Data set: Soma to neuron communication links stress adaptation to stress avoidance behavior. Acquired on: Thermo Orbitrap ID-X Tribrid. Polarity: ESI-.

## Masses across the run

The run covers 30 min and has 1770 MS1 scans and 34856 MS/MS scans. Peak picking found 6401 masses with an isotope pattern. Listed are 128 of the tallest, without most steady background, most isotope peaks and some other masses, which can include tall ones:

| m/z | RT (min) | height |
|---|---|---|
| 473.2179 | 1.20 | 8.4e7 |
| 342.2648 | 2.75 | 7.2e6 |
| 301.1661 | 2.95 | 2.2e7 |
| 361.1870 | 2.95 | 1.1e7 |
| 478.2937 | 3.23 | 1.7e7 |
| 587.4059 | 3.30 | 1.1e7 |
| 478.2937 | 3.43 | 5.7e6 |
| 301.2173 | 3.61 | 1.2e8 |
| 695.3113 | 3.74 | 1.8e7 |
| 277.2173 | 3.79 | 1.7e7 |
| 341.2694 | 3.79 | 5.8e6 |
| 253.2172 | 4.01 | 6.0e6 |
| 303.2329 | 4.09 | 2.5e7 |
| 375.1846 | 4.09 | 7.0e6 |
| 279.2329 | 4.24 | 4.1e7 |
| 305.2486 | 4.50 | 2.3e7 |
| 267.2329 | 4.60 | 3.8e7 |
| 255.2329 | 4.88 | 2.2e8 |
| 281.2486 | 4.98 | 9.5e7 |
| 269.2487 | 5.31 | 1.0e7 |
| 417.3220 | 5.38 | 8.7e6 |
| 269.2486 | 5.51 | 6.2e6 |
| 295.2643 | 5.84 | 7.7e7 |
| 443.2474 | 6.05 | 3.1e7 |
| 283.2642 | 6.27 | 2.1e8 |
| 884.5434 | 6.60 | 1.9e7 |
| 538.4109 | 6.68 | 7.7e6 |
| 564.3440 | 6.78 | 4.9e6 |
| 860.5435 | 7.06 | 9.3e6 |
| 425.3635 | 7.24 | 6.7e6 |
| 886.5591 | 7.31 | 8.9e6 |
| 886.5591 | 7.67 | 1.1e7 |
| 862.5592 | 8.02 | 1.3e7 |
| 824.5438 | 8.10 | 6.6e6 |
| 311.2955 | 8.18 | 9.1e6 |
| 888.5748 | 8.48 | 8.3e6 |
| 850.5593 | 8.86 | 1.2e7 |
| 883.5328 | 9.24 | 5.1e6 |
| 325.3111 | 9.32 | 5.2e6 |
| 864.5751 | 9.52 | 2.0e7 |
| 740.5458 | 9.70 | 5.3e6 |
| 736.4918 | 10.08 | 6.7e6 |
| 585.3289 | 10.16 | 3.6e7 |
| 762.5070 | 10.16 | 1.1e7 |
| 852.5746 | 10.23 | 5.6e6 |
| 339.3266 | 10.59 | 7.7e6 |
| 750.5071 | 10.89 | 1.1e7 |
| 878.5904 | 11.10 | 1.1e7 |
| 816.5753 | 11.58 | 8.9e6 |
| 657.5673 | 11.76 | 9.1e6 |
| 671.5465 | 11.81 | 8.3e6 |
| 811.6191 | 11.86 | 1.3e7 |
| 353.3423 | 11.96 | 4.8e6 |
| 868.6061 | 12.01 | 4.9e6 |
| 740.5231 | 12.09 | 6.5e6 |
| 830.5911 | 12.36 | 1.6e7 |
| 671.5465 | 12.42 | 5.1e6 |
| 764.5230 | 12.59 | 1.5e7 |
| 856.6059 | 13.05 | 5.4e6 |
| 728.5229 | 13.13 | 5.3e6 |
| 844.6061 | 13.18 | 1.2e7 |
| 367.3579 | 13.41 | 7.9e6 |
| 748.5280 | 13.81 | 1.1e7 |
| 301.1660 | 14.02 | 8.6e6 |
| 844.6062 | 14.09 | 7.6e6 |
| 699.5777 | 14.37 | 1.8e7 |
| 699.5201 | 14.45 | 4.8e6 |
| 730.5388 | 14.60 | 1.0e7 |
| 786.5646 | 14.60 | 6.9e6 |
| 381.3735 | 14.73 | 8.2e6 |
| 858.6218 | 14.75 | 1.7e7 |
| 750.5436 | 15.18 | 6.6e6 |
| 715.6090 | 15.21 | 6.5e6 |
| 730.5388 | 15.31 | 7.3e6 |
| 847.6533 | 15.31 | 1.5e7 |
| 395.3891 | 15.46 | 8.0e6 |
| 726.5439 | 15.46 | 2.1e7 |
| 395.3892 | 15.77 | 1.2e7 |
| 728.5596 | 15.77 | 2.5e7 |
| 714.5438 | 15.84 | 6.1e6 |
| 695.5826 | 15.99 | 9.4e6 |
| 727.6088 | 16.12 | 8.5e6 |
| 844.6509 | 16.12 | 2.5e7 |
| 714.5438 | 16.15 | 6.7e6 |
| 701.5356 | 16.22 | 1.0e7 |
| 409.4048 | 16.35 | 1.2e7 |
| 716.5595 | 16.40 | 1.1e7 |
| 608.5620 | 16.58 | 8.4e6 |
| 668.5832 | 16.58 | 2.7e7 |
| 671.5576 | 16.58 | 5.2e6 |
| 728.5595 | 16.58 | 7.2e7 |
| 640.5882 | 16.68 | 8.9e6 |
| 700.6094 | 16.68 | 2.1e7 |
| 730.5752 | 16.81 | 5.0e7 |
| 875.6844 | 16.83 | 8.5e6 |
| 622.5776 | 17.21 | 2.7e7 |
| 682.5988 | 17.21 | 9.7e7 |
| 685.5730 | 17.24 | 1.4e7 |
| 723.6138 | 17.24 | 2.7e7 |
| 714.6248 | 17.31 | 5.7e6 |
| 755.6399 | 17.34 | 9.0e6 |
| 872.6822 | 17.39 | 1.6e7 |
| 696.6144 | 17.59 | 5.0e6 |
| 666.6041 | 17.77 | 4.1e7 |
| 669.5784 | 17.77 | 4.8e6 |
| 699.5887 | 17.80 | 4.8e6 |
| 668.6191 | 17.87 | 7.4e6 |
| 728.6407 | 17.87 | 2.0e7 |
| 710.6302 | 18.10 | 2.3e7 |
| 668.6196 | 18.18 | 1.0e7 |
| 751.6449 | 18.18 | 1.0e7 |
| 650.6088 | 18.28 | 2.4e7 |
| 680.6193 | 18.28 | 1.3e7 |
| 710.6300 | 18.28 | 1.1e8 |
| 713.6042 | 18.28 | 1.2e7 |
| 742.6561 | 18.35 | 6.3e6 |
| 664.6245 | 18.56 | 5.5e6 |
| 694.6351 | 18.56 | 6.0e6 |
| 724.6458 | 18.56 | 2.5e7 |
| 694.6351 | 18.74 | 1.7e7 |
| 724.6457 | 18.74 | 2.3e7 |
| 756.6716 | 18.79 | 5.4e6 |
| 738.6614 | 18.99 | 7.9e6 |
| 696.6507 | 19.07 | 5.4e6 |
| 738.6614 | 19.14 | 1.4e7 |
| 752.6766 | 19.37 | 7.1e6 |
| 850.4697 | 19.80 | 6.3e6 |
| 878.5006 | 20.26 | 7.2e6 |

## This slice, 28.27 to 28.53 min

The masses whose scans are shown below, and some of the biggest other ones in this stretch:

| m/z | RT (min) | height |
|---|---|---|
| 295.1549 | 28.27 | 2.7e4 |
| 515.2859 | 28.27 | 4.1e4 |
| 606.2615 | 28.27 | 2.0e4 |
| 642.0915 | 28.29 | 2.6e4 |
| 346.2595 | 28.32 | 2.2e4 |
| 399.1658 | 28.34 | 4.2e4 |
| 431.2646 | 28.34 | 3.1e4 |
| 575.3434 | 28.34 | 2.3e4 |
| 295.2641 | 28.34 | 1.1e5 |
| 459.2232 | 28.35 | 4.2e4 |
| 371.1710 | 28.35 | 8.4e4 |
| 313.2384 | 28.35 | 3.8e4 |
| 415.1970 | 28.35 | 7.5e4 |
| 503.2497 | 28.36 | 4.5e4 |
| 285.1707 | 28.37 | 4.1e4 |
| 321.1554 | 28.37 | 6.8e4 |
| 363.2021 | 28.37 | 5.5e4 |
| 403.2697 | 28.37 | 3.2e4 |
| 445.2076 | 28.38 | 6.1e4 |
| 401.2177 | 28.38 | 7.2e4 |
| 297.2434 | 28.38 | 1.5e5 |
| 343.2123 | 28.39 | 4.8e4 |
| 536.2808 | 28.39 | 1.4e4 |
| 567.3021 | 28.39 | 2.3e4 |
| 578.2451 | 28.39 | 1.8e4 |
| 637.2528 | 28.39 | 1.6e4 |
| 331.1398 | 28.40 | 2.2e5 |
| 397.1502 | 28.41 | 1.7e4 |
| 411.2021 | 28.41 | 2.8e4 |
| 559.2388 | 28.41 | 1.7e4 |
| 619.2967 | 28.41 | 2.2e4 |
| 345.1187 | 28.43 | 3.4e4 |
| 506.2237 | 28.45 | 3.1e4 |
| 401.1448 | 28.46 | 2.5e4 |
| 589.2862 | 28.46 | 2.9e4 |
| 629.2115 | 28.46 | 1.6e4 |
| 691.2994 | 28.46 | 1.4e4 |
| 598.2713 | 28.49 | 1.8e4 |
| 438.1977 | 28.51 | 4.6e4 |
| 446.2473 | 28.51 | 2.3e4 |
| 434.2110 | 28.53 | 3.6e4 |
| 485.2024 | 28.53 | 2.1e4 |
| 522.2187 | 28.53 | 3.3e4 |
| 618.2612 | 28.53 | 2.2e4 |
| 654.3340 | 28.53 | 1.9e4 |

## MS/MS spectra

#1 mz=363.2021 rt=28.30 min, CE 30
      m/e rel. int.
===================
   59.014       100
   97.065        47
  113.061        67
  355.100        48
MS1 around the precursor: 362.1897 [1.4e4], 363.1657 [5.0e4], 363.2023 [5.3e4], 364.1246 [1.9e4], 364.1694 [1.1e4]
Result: Composition C17H31O8-; not identified further.
Peak formulas, by exact mass:
- 59.014 C2H3O2-
- 97.065 C6H9O-
- 113.061 C6H9O2-

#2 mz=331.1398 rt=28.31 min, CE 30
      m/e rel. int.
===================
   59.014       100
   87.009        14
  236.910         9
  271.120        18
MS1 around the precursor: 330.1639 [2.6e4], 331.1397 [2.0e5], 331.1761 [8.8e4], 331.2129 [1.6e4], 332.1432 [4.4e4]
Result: Composition C15H23O8-; not identified further.
Peak formulas, by exact mass:
- 59.014 C2H3O2-
- 87.009 C3H3O3-
- 271.120 C13H19O6- (C2H4O2 lost)

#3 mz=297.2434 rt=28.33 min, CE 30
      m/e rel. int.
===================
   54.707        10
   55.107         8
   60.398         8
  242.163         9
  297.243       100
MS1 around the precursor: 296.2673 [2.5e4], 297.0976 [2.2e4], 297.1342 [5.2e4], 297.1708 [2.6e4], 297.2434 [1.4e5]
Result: Composition C18H33O3-; not identified further. This scan alone may not settle the call. The spectrum may be mixed.

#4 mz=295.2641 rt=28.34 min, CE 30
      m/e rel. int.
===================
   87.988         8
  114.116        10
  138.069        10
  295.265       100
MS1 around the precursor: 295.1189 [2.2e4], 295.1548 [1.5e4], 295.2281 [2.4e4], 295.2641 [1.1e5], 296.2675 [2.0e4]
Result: Tentative composition C19H35O2-. This scan alone may not settle the call.

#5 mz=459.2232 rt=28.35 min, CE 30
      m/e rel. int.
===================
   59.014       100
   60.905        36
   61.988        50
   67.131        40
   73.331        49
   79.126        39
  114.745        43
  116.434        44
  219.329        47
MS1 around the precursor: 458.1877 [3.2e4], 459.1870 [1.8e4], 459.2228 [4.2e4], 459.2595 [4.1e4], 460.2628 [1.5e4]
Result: Tentative composition C22H35O10-. Much of the strong signal is not assigned to this ion. The spectrum may be mixed.

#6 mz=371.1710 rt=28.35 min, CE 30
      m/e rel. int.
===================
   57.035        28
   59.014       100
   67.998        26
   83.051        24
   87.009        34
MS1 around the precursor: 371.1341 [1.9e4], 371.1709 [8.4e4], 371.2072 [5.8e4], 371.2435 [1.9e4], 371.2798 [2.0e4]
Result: Composition C18H27O8-; not identified further.
Peak formulas, by exact mass:
- 57.035 C3H5O-
- 59.014 C2H3O2-
- 83.051 C5H7O-
- 87.009 C3H3O3-

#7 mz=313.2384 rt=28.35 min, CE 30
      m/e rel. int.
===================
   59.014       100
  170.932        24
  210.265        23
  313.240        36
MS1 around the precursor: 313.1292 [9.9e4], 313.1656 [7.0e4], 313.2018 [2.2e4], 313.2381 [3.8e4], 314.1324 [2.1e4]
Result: Composition C18H33O4-; not identified further.
Peak formulas, by exact mass:
- 59.014 C2H3O2-
- 313.240 C18H33O4- precursor

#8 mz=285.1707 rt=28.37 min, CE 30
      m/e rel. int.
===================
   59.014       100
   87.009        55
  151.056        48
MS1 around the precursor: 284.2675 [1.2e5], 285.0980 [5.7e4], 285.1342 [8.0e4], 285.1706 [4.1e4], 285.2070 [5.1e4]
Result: Tentative composition C15H25O5-. The spectrum may be mixed.
Peak formulas, by exact mass:
- 59.014 C2H3O2-
- 87.009 C3H3O3-

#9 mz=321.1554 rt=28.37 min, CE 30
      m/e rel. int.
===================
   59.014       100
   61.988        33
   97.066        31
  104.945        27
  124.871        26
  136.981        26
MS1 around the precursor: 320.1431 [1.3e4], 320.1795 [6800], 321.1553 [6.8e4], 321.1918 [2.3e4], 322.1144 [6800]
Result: Composition C14H25O8-; not identified further. This scan alone may not settle the call.
Peak formulas, by exact mass:
- 59.014 C2H3O2-
- 97.066 C6H9O-

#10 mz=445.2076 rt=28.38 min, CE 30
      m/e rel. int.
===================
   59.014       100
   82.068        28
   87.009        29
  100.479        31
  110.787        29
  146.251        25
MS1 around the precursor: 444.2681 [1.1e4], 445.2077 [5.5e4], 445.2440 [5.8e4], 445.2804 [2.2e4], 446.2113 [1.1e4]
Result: Tentative composition C21H33O10-. Another ion of the same compound would help confirm this. The spectrum may be mixed.
Peak formulas, by exact mass:
- 59.014 C2H3O2-
- 87.009 C3H3O3-

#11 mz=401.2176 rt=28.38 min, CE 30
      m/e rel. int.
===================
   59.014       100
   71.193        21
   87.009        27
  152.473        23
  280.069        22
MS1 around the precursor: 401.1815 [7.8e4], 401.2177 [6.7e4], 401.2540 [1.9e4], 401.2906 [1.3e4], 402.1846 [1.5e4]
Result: Composition C20H33O8-; not identified further. The spectrum may be mixed.
Peak formulas, by exact mass:
- 59.014 C2H3O2-
- 87.009 C3H3O3-

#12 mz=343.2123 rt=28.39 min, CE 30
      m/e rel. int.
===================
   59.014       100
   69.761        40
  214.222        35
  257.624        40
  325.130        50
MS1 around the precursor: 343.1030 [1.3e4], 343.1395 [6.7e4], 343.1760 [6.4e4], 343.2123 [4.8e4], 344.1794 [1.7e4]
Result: Composition C18H31O6-; not identified further. Much of the strong signal is not assigned to this ion. The spectrum may be mixed.

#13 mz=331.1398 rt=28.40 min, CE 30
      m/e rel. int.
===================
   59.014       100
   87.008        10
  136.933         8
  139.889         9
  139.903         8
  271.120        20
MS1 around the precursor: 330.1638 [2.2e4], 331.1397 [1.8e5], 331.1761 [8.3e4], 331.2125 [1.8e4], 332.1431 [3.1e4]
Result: Composition C15H23O8-; not identified further.
Peak formulas, by exact mass:
- 59.014 C2H3O2-
- 87.008 C3H3O3-

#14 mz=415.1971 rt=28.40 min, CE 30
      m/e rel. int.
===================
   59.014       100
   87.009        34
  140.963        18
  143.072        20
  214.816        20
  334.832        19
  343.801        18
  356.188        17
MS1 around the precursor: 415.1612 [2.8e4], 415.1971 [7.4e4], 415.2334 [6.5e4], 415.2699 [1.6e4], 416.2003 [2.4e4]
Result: Composition C20H31O9-; not identified further. This scan alone may not settle the call. The spectrum may be mixed.
Peak formulas, by exact mass:
- 59.014 C2H3O2-
- 87.009 C3H3O3-
- 143.072 C7H11O3-

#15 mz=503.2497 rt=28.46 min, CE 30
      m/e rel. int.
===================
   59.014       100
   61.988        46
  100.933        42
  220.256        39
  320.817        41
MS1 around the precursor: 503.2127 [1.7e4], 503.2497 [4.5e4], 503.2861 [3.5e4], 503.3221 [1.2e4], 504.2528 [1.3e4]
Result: Tentative composition C24H39O11-. Another ion of the same compound would help confirm this. Much of the strong signal is not assigned to this ion. The spectrum may be mixed.

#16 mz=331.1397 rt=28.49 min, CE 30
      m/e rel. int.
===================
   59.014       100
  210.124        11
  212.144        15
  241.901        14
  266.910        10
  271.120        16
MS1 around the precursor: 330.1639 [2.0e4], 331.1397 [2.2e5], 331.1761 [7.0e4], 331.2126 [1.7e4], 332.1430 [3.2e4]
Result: Composition C15H23O8-; not identified further.
Peak formulas, by exact mass:
- 59.014 C2H3O2-
- 271.120 C13H19O6- (C2H4O2 lost)

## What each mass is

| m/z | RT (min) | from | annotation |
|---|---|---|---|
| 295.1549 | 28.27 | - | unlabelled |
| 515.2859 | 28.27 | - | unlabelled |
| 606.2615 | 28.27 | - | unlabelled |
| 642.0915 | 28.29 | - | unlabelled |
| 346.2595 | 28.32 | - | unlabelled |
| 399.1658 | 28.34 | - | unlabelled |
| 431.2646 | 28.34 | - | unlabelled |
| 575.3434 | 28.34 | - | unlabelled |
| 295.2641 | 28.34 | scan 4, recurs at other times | tentatively C19H35O2- (perhaps background, or a peak's tail) |
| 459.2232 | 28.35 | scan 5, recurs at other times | tentatively C22H35O10- (the spectrum may be mixed) (perhaps background, or a peak's tail) |
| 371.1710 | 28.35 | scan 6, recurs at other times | C18H27O8- (perhaps background, or a peak's tail) |
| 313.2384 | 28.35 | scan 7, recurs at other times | C18H33O4- (perhaps background, or a peak's tail) |
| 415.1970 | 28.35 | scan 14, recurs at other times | probably C20H31O9- (the spectrum may be mixed) (perhaps background, or a peak's tail) |
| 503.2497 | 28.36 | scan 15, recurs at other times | tentatively C24H39O11- (the spectrum may be mixed) (perhaps background, or a peak's tail) |
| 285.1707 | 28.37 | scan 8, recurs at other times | tentatively C15H25O5- (the spectrum may be mixed) (perhaps background, or a peak's tail) |
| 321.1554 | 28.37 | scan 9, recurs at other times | probably C14H25O8- (perhaps background, or a peak's tail) |
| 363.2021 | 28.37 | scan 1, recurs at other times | C17H31O8- (perhaps background, or a peak's tail) |
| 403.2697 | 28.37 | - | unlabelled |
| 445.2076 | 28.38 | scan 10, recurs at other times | tentatively C21H33O10- (the spectrum may be mixed) (perhaps background, or a peak's tail) |
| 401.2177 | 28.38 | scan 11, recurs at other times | C20H33O8- (the spectrum may be mixed) (perhaps background, or a peak's tail) |
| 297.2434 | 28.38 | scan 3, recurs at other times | probably C18H33O3- (the spectrum may be mixed) (perhaps background, or a peak's tail) |
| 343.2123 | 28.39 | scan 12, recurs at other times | probably C18H31O6- (the spectrum may be mixed) (perhaps background, or a peak's tail) |
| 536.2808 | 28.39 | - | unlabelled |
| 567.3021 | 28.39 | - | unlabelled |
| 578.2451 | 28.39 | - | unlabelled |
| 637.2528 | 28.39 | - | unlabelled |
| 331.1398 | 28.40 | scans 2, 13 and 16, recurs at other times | C15H23O8- (perhaps background, or a peak's tail) |
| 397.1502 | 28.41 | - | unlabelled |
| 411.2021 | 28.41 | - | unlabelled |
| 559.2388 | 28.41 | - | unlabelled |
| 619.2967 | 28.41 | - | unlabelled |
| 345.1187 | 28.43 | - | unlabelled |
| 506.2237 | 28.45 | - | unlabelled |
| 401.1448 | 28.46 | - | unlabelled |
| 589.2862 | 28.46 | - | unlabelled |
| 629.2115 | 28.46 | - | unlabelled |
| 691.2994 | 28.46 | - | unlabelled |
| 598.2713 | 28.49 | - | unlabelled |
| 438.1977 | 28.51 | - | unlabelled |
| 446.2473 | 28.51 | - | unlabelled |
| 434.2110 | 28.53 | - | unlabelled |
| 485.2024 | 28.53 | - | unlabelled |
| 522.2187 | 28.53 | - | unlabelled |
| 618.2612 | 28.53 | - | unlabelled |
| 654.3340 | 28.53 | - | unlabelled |